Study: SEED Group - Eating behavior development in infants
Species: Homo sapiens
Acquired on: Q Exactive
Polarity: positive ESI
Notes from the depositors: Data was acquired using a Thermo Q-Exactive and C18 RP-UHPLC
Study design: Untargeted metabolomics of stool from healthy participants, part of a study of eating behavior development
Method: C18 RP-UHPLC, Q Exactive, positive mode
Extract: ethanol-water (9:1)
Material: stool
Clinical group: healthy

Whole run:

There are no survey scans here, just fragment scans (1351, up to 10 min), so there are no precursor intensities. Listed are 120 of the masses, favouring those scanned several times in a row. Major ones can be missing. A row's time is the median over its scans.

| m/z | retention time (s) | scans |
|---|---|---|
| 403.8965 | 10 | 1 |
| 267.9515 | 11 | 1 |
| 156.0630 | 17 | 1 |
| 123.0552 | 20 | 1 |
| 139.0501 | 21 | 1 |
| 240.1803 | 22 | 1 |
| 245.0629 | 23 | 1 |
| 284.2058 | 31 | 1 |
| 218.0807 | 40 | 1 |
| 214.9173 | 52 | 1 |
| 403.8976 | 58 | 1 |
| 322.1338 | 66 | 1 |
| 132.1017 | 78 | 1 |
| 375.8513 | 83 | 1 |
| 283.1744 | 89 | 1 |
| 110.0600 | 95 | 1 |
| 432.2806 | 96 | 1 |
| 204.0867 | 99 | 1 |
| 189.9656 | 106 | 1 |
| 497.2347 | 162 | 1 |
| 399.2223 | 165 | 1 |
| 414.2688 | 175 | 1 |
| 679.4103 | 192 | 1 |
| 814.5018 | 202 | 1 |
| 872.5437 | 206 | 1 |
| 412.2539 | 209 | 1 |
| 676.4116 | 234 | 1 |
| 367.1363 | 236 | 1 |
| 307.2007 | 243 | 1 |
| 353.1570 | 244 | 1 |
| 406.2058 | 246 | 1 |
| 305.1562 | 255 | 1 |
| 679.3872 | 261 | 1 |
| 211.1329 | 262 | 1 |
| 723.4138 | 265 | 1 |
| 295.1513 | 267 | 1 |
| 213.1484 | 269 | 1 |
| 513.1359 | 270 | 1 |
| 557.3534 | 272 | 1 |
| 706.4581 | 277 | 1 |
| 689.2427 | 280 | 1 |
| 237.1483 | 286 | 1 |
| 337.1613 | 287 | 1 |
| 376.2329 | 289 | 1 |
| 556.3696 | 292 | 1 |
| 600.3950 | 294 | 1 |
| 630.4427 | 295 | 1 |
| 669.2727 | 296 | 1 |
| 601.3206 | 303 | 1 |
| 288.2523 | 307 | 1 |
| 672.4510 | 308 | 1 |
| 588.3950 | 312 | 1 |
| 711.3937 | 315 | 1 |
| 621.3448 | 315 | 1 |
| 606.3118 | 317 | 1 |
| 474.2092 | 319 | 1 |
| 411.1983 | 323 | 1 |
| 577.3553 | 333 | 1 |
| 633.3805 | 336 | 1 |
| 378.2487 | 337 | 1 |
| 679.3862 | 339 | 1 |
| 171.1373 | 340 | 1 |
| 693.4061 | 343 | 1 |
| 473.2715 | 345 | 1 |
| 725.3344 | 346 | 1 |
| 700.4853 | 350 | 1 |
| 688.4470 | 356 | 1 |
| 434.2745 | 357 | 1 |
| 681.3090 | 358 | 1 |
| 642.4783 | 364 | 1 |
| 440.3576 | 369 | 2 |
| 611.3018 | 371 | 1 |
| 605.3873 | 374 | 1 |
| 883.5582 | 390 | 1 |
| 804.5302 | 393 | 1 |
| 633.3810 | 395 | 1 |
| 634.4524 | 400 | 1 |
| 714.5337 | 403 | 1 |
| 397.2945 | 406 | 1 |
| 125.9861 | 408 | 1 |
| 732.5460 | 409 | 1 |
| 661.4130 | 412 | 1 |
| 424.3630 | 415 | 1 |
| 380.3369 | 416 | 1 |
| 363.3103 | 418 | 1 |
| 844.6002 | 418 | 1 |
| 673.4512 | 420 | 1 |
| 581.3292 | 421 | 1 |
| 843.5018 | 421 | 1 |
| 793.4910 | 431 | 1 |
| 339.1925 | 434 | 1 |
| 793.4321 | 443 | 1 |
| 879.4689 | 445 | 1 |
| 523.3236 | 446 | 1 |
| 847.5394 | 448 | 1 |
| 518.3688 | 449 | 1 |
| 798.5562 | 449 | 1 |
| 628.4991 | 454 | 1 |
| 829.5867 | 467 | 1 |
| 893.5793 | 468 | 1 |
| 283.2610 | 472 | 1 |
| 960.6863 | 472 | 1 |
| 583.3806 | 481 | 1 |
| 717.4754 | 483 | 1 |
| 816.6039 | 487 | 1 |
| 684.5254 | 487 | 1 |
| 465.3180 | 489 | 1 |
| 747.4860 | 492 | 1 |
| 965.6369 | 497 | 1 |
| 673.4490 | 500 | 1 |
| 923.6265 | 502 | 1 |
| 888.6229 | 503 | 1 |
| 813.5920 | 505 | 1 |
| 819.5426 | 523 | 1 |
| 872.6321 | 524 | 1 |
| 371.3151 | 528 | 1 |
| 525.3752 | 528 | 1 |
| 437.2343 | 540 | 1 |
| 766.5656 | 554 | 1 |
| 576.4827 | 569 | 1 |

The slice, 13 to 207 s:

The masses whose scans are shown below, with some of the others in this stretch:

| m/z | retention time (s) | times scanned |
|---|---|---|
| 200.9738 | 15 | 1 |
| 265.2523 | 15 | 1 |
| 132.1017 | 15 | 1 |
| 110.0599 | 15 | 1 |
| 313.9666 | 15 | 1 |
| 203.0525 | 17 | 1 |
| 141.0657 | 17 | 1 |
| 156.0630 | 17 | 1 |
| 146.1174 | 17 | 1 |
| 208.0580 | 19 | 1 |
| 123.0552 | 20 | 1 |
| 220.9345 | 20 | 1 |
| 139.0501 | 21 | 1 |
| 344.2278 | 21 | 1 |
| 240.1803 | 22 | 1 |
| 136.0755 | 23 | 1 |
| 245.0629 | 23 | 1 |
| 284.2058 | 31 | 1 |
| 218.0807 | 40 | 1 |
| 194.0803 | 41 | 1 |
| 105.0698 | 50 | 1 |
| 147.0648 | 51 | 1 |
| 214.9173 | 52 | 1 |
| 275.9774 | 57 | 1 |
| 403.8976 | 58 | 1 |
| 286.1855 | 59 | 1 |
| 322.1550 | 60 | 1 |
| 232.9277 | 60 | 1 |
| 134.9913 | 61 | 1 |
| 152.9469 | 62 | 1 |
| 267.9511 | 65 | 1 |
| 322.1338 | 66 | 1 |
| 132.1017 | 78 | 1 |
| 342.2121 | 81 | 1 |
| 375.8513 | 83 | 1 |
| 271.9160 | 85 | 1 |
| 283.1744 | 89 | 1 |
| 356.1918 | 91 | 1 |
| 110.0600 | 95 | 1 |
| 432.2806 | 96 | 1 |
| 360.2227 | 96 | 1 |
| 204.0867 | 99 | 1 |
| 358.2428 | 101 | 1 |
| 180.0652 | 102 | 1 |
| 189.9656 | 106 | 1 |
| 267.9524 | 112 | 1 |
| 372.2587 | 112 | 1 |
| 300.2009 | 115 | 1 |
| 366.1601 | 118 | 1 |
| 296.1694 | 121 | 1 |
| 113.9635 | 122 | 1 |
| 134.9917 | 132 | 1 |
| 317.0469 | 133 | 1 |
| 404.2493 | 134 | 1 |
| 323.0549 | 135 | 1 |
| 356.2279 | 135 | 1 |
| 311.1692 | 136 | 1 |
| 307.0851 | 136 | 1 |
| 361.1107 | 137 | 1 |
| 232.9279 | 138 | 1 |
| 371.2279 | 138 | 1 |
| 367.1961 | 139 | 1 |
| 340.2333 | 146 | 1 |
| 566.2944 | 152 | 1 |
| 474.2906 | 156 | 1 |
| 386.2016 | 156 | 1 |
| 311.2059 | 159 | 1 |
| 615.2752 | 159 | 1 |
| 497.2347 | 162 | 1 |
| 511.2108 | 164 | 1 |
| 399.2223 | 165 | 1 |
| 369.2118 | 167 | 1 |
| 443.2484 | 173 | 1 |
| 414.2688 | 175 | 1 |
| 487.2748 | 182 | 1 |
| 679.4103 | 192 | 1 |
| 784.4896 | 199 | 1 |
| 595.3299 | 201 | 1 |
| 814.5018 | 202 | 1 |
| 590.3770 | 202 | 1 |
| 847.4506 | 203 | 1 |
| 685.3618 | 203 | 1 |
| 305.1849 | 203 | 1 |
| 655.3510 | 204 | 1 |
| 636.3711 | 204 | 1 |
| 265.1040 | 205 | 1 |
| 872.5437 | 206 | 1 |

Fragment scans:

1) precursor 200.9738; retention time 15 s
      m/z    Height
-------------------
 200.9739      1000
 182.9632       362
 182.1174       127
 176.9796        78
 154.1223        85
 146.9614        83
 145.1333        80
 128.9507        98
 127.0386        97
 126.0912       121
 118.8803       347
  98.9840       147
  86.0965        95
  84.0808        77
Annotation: Neutral losses: H2O to 182.9632. No formula scored well. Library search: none.

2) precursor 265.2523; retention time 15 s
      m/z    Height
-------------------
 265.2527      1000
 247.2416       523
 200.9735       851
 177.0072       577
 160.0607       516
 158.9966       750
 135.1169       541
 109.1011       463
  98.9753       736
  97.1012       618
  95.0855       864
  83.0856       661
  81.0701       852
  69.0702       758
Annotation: Tentatively the lipid FA 18:1 (C18H34O2, [M+H-H2O]+).
Assigned peaks: 69.0702 C5H9+; 81.0701 C6H9+; 83.0856 C6H11+; 95.0855 C7H11+; 97.1012 C7H13+; 109.1011 C8H13+; 135.1169 C10H15+; 247.2416 C18H31+ (loss of H2O); 265.2527 precursor

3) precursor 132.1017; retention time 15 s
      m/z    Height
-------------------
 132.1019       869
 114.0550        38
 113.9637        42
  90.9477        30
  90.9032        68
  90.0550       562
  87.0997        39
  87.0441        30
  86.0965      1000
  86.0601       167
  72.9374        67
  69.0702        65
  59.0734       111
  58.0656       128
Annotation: [M+H]+ of C6H13NO2; a weak lead is Leucine, CC(C)CC(N)C(=O)O or something close to it. Class: Carboxylic acids and derivatives.
Assigned peaks: 58.0656 C3H8N+ (loss of C3H6O2); 69.0702 C5H9+ (loss of CH5NO2); 86.0601 C4H8NO+ (loss of C2H6O); 86.0965 C5H12N+ (loss of CH2O2); 90.0550 C3H8NO2+ (loss of C3H6); 132.1019 precursor

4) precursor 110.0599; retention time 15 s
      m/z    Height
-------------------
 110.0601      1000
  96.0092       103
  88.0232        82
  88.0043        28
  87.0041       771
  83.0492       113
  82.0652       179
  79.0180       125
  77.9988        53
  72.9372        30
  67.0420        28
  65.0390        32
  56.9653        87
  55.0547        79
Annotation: Best ion formula, uncertain: C6H8NO+. A better scan would help confirm this.

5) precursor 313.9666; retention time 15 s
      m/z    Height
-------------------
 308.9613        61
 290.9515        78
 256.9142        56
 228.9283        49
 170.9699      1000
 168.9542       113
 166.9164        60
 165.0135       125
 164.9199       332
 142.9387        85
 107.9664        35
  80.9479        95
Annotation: Reads as inorganic or metal-containing ion.

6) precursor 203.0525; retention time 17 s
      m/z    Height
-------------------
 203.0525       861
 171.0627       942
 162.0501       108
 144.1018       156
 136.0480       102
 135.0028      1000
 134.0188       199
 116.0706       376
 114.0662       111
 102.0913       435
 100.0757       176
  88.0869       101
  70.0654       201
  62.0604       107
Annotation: No formula scored well. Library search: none.

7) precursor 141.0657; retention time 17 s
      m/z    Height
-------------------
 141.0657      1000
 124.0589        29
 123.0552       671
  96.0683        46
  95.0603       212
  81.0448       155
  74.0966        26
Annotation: [M+H]+ of C6H8N2O2; best candidate, uncertain: imidazole propionate, O=C(O)CCc1c[nH]cn1. Class: Azoles.
Assigned peaks: 81.0448 C4H5N2+ (loss of C2H4O2); 95.0603 C5H7N2+ (loss of CH2O2); 123.0552 C6H7N2O+ (loss of H2O); 141.0657 precursor
Candidates for C6H8N2O2 [M+H]+, with the chance of each: 0.53 imidazole propionate, O=C(O)CCc1c[nH]cn1; 0.05 2-(1,2-dihydropyrazin-2-yl)acetic acid, O=C(O)CC1C=NC=CN1; 0.42 none of these

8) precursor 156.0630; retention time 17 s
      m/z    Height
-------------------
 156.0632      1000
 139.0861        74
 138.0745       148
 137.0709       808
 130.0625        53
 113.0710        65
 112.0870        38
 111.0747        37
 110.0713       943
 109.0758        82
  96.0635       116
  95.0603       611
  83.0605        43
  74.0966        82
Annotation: Ion formula C5H11NNaO3+; adduct and structure open. This ion alone may not settle the call.

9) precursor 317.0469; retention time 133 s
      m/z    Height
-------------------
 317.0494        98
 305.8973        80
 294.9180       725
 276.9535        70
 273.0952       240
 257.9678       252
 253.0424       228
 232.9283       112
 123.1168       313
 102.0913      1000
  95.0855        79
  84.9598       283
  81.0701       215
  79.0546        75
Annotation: Fragments with one fitting formula: 102.0913 C5H12NO+, 95.0855 C7H11+, 81.0701 C6H9+, 79.0546 C6H7+. No formula scored well. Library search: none.

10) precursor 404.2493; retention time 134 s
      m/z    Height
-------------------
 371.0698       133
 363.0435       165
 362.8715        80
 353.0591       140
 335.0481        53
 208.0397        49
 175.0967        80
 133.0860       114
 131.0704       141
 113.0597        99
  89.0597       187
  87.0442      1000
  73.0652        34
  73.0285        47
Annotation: Best ion formula, uncertain: C16H38NO10+. This ion alone may not settle the call.
Assigned peaks: 73.0285 C3H5O2+; 87.0442 C4H7O2+; 89.0597 C4H9O2+; 113.0597 C6H9O2+; 131.0704 C6H11O3+; 175.0967 C8H15O4+

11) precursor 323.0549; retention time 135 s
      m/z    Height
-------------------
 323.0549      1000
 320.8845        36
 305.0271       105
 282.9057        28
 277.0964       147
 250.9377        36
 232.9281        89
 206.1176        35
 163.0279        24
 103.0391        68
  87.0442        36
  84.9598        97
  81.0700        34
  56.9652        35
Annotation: Fragments with one fitting formula: 103.0391 C4H7O3+, 87.0442 C4H7O2+, 81.0700 C6H9+. No formula scored well. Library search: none.

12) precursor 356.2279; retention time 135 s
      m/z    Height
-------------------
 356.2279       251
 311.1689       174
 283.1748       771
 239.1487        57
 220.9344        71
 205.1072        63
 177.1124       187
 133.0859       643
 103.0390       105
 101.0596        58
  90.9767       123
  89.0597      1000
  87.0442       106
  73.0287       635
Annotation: Best ion formula, uncertain: C15H34NO8+. This ion alone may not settle the call.
Assigned peaks: 73.0287 C3H5O2+; 87.0442 C4H7O2+; 89.0597 C4H9O2+; 101.0596 C5H9O2+; 103.0390 C4H7O3+; 177.1124 C8H17O4+; 239.1487 C10H23O6+; 283.1748 C12H27O7+ (loss of C3H7NO); 311.1689 C13H27O8+ (loss of C2H7N); 356.2279 precursor

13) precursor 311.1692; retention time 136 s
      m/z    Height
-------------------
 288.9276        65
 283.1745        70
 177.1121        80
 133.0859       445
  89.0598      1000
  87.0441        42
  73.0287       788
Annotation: [M+H]+ of C13H26O8, probably O=COCCOCCOCCOCCOCCOCCO. Class: Carboxylic acids and derivatives.
Assigned peaks: 73.0287 C3H5O2+; 87.0441 C4H7O2+; 89.0598 C4H9O2+; 177.1121 C8H17O4+; 283.1745 C12H27O7+ (loss of CO)
Candidates for C13H26O8 [M+H]+, with the chance of each: 0.71 O=COCCOCCOCCOCCOCCOCCO; 0.03 O=C(O)CCOCCOCCOCCOCCOCCO; 0.26 none of these

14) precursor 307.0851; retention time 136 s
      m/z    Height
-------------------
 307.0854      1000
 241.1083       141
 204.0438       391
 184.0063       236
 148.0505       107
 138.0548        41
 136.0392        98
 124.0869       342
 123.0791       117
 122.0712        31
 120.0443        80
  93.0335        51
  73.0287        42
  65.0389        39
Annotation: [M+H]+ of C13H14N4O3S, probably Cc1cc(C)nc(NS(=O)(=O)c2ccc(NC=O)cc2)n1. Class: Benzene and substituted derivatives.
Assigned peaks: 65.0389 C5H5+; 73.0287 C3H5O2+; 93.0335 C6H5O+; 120.0443 C7H6NO+; 122.0712 C6H8N3+; 123.0791 C6H9N3+•; 124.0869 C6H10N3+; 136.0392 C7H6NO2+; 138.0548 C7H8NO2+; 148.0505 C7H6N3O+; 184.0063 C7H6NO3S+; 204.0438 C6H10N3O3S+; 241.1083 C13H13N4O+ (loss of H2O2S); 307.0854 precursor
Candidates for C13H14N4O3S [M+H]+, with the chance of each: 0.73 Cc1cc(C)nc(NS(=O)(=O)c2ccc(NC=O)cc2)n1; 0.27 none of these

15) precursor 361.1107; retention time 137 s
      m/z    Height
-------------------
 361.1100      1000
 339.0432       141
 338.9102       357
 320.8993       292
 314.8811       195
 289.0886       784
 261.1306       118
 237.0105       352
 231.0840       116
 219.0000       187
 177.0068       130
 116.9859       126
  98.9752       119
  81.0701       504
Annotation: Likely calcium adduct ion: CaC13H25N2O5S+.

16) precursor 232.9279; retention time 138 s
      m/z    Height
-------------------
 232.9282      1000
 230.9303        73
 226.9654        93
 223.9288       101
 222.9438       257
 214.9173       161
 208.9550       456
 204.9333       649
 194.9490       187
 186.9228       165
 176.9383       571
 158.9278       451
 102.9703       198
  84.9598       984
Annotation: Reads as inorganic or metal-containing ion.

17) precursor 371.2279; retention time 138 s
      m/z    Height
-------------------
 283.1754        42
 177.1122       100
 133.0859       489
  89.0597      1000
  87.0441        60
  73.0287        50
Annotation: Ion formula C16H35O9+; adduct and structure open. Class: Organooxygen compounds.
Assigned peaks: 73.0287 C3H5O2+; 87.0441 C4H7O2+; 89.0597 C4H9O2+; 177.1122 C8H17O4+; 283.1754 C12H27O7+ (loss of C4H8O2)

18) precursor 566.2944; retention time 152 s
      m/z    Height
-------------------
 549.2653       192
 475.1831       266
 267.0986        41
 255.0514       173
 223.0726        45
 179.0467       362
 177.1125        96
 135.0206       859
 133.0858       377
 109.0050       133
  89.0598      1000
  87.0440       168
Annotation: Fragments with one fitting formula: 89.0598 C4H9O2+, 87.0440 C4H7O2+. Commonly read as 89.0598 (polyethylene glycol unit), though other structures fit. Tentative formulas, best first: C27H45NNaO10+, score 0.34. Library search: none.

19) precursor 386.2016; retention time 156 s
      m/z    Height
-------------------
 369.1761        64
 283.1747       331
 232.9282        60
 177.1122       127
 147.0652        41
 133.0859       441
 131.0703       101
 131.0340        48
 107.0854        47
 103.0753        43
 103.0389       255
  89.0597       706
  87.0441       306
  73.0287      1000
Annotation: C15H32NO10+; most likely C15H28O10 as [M+NH4]+. No structure assigned.
Assigned peaks: 73.0287 C3H5O2+; 87.0441 C4H7O2+; 89.0597 C4H9O2+; 103.0389 C4H7O3+; 103.0753 C5H11O2+; 107.0854 C8H11+; 131.0340 C5H7O4+; 131.0703 C6H11O3+; 147.0652 C6H11O4+; 177.1122 C8H17O4+; 283.1747 C12H27O7+; 369.1761 C15H29O10+ (loss of NH3)

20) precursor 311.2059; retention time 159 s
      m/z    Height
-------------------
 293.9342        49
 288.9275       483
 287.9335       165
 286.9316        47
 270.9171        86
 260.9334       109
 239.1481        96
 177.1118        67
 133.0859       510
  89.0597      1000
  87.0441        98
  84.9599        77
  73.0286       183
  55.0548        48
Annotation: Ion formula C14H31O7+; adduct and structure open. This ion alone may not settle the call.
Assigned peaks: 55.0548 C4H7+; 73.0286 C3H5O2+; 87.0441 C4H7O2+; 89.0597 C4H9O2+; 177.1118 C8H17O4+; 239.1481 C10H23O6+ (loss of C4H8O)

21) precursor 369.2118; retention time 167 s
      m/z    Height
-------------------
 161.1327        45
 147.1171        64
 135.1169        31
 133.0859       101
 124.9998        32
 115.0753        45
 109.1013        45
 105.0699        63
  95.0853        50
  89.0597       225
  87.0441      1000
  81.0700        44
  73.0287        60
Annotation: C16H33O9+; most likely C16H32O9 as [M+H]+. No structure assigned.
Assigned peaks: 73.0287 C3H5O2+; 81.0700 C6H9+; 87.0441 C4H7O2+; 89.0597 C4H9O2+; 95.0853 C7H11+; 105.0699 C8H9+; 109.1013 C8H13+; 115.0753 C6H11O2+; 147.1171 C11H15+; 161.1327 C12H17+
Candidates for C16H32O9 [M+H]+, with the chance of each: 0.13 CC(=O)OCCOCCOCCOCCOCCOCCOCCO (in silico); 0.03 OCCOCCOCCOC=COCCOCCOCCOCCO (in silico); 0.84 none of these

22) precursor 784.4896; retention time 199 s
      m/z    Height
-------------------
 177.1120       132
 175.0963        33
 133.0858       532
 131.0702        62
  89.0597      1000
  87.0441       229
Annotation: [M+NH4]+ of C34H70O18, probably HO-PEG17-OH, OCCOCCOCCOCCOCCOCCOCCOCCOCCOCCOCCOCCOCCOCCOCCOCCOCCO. Class: Organooxygen compounds.
Assigned peaks: 87.0441 C4H7O2+; 89.0597 C4H9O2+; 131.0702 C6H11O3+; 177.1120 C8H17O4+
Candidates for C34H70O18 [M+NH4]+, with the chance of each: 0.87 HO-PEG17-OH, OCCOCCOCCOCCOCCOCCOCCOCCOCCOCCOCCOCCOCCOCCOCCOCCOCCO; 0.13 none of these

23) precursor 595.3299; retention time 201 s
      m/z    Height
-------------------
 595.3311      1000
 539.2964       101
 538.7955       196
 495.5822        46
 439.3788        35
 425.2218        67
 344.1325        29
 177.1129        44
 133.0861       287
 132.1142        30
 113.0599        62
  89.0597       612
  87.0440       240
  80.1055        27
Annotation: C26H52NaO13+; most likely C26H52O13 as [M+Na]+. No structure assigned. This ion alone may not settle the call.
Assigned peaks: 87.0440 C4H7O2+; 89.0597 C4H9O2+; 113.0599 C6H9O2+; 177.1129 C8H17O4+; 595.3311 precursor

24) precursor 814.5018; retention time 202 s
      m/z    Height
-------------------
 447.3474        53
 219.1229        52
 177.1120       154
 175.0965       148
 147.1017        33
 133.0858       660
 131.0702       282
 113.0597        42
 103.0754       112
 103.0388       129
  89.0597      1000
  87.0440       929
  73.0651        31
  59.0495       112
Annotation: C35H76NO19+; most likely C35H72O19 as [M+NH4]+. No structure assigned. A better scan would help confirm this.
Assigned peaks: 59.0495 C3H7O+; 87.0440 C4H7O2+; 89.0597 C4H9O2+; 103.0388 C4H7O3+; 103.0754 C5H11O2+; 113.0597 C6H9O2+; 131.0702 C6H11O3+; 175.0965 C8H15O4+; 177.1120 C8H17O4+; 219.1229 C10H19O5+; 447.3474 C28H47O4+
Candidates for C35H72O19 [M+NH4]+, with the chance of each: 0.06 OCCOCCOCCOCCOCCOCCOCCOCCOCCOCCOCCOCCOCCOCCOCCOCCOCC(O)CO (in silico); 0.04 OCCOCCOCCOCCOCC(COCCOCCOCCO)(COCCOCCOCCOCCO)COCCOCCOCCOCCO; 0.90 none of these

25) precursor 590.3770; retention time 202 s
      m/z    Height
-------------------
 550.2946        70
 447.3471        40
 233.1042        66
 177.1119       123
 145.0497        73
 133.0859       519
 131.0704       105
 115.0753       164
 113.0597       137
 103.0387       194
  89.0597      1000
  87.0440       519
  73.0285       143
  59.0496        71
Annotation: Best ion formula, uncertain: C26H56NO13+.
Assigned peaks: 59.0496 C3H7O+; 73.0285 C3H5O2+; 87.0440 C4H7O2+; 89.0597 C4H9O2+; 103.0387 C4H7O3+; 113.0597 C6H9O2+; 115.0753 C6H11O2+; 131.0704 C6H11O3+; 145.0497 C6H9O4+; 177.1119 C8H17O4+
Candidates for C26H52O13 [M+NH4]+, with the chance of each: 0.34 C=COCCOCCOCCOCCOCCOCCOCCOCCOCCOCCOCCOCCO; 0.04 CC(C)(C)OC(=O)COCCOCCOCCOCCOCCOCCOCCOCCOCCOCCO; 0.62 none of these

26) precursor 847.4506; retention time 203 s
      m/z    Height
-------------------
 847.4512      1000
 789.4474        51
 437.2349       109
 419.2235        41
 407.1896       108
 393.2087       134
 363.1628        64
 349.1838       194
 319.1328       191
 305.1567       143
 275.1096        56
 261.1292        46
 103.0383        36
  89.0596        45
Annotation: Best ion formula, uncertain: C36H72NaO20+. This ion alone may not settle the call.
Assigned peaks: 89.0596 C4H9O2+; 103.0383 C4H7O3+; 275.1096 C10H20NaO7+; 305.1567 C12H26NaO7+; 319.1328 C21H19O3+; 363.1628 C14H28NaO9+; 393.2087 C16H34NaO9+; 437.2349 C18H38NaO10+; 847.4512 precursor

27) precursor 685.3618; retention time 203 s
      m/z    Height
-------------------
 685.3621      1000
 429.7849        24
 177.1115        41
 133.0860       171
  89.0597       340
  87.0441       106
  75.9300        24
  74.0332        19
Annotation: C29H58NaO16+; most likely C29H58O16 as [M+Na]+. No structure assigned. Class: Carboxylic acids and derivatives. This ion alone may not settle the call.
Assigned peaks: 87.0441 C4H7O2+; 89.0597 C4H9O2+; 177.1115 C8H17O4+; 685.3621 precursor

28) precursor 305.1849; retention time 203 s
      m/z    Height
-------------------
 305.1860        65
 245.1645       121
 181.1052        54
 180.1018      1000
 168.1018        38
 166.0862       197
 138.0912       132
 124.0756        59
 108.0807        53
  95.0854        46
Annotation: Ion formula C17H25N2O3+; adduct and structure open.
Assigned peaks: 95.0854 C7H11+; 108.0807 C7H10N+; 124.0756 C7H10NO+; 138.0912 C8H12NO+; 166.0862 C9H12NO2+; 180.1018 C10H14NO2+; 245.1645 C15H21N2O+ (loss of C2H4O2); 305.1860 precursor

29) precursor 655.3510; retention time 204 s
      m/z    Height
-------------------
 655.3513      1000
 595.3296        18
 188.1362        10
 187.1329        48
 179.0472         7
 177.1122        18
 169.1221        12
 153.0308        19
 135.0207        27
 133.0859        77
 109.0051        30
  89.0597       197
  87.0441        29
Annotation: C28H56NaO15+; most likely C28H56O15 as [M+Na]+. No structure assigned. This ion alone may not settle the call.
Assigned peaks: 87.0441 C4H7O2+; 89.0597 C4H9O2+; 169.1221 C10H17O2+; 177.1122 C8H17O4+; 187.1329 C10H19O3+; 595.3296 C26H52NaO13+ (loss of C2H4O2); 655.3513 precursor

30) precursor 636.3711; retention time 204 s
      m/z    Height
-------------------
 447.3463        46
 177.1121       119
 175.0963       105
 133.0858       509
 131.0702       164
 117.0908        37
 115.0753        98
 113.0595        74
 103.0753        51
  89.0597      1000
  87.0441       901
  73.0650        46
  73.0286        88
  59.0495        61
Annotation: Fragments with one fitting formula: 131.0702 C6H11O3+, 115.0753 C6H11O2+, 103.0753 C5H11O2+, 89.0597 C4H9O2+, 87.0441 C4H7O2+, 73.0286 C3H5O2+, 59.0495 C3H7O+. Commonly read as 89.0597 (polyethylene glycol unit), though other structures fit. Tentative formulas, best first: C34H54NO10+, score 0.12. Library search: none.

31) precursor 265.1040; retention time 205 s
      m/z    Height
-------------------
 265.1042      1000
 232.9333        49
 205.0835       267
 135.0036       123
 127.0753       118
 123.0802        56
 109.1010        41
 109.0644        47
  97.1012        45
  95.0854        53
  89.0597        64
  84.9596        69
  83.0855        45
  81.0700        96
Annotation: C12H18NaO5+; most likely C12H18O5 as [M+Na]+. No structure assigned.
Assigned peaks: 81.0700 C6H9+; 83.0855 C6H11+; 89.0597 C4H9O2+; 95.0854 C7H11+; 97.1012 C7H13+; 109.0644 C7H9O+; 109.1010 C8H13+; 123.0802 C8H11O+; 127.0753 C7H11O2+; 205.0835 C10H14NaO3+ (loss of C2H4O2); 265.1042 precursor

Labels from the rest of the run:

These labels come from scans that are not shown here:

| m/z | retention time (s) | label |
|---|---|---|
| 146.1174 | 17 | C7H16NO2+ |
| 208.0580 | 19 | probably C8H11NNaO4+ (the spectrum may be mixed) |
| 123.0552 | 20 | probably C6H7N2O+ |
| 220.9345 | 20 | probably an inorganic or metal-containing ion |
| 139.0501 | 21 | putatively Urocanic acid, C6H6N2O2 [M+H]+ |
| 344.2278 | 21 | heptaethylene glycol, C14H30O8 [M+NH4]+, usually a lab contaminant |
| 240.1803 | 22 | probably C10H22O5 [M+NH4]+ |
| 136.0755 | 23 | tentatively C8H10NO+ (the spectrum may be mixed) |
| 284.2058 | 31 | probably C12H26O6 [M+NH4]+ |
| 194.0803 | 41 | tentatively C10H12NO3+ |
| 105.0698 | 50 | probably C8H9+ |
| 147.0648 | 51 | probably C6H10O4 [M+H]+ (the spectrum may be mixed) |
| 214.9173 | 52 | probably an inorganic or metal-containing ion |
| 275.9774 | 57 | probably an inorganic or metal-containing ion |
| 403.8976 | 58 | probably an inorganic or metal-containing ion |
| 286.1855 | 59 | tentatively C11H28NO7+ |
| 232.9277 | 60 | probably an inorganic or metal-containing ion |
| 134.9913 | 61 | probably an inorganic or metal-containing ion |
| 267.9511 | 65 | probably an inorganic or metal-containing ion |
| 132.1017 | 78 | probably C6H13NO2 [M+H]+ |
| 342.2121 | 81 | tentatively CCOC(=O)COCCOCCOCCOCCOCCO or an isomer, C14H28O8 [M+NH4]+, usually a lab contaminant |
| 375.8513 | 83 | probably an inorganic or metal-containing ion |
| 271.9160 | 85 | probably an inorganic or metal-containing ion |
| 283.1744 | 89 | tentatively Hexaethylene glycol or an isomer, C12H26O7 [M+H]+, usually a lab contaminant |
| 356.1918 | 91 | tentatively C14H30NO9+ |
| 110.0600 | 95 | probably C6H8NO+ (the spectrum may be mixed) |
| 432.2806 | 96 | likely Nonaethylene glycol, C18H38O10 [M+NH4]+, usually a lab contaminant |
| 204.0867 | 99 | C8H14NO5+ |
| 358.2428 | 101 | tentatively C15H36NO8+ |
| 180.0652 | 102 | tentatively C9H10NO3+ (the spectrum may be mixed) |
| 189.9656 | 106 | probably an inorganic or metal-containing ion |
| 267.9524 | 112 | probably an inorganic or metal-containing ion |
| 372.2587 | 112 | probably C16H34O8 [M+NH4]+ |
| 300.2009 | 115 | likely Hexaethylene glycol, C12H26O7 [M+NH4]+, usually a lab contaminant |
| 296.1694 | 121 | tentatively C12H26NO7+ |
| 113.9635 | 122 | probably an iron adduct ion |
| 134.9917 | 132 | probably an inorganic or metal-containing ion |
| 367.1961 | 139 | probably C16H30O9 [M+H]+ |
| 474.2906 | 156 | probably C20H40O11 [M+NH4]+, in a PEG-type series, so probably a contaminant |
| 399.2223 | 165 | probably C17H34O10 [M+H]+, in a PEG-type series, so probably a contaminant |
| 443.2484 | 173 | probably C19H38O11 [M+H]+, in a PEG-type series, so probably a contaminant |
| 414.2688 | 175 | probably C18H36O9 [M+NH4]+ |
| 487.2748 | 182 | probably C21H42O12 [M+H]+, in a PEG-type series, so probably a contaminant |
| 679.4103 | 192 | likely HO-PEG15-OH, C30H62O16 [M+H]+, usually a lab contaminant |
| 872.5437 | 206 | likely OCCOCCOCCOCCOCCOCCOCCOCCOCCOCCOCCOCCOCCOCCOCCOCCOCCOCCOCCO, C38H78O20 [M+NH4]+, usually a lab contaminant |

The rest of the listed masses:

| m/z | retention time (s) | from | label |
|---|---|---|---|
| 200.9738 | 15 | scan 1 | not assigned |
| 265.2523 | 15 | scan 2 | tentatively FA 18:1, C18H34O2 [M+H-H2O]+ |
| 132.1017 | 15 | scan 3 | tentatively Leucine or an isomer, C6H13NO2 [M+H]+ |
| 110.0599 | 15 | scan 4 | tentatively C6H8NO+ |
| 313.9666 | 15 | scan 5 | probably an inorganic or metal-containing ion |
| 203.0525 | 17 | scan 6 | not assigned |
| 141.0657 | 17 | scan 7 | tentatively imidazole propionate, C6H8N2O2 [M+H]+ |
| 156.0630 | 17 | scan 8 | probably C5H11NNaO3+ |
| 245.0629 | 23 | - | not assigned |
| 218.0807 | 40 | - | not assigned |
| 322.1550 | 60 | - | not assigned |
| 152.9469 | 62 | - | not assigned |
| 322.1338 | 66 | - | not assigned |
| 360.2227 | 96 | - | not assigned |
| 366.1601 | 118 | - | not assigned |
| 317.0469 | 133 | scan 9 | not assigned |
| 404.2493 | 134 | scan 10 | tentatively C16H38NO10+ |
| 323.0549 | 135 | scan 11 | not assigned |
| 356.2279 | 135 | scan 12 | tentatively C15H34NO8+, in a PEG-type series, so probably a contaminant |
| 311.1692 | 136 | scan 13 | likely O=COCCOCCOCCOCCOCCOCCO, C13H26O8 [M+H]+, usually a lab contaminant |
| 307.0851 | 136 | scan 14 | likely Cc1cc(C)nc(NS(=O)(=O)c2ccc(NC=O)cc2)n1, C13H14N4O3S [M+H]+ |
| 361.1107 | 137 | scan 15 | probably a calcium adduct ion |
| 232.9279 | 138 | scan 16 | probably an inorganic or metal-containing ion |
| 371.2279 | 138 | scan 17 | C16H35O9+ |
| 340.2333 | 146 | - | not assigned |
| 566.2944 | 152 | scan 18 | not assigned |
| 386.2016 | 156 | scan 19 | probably C15H28O10 [M+NH4]+ |
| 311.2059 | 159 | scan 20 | probably C14H31O7+ |
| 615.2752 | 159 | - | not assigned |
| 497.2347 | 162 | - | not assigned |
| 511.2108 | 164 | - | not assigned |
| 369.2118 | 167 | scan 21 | probably C16H32O9 [M+H]+ |
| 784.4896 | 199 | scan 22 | likely HO-PEG17-OH, C34H70O18 [M+NH4]+, usually a lab contaminant |
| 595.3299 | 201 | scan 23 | probably C26H52O13 [M+Na]+ |
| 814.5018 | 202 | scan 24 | probably C35H72O19 [M+NH4]+ |
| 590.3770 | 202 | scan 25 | tentatively C26H56NO13+ |
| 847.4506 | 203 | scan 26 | tentatively C36H72NaO20+ |
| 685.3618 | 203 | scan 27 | probably C29H58O16 [M+Na]+ |
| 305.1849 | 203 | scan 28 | C17H25N2O3+ |
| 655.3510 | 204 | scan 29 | probably C28H56O15 [M+Na]+ |
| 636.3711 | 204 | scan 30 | not assigned |
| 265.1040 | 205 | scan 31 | probably C12H18O5 [M+Na]+ |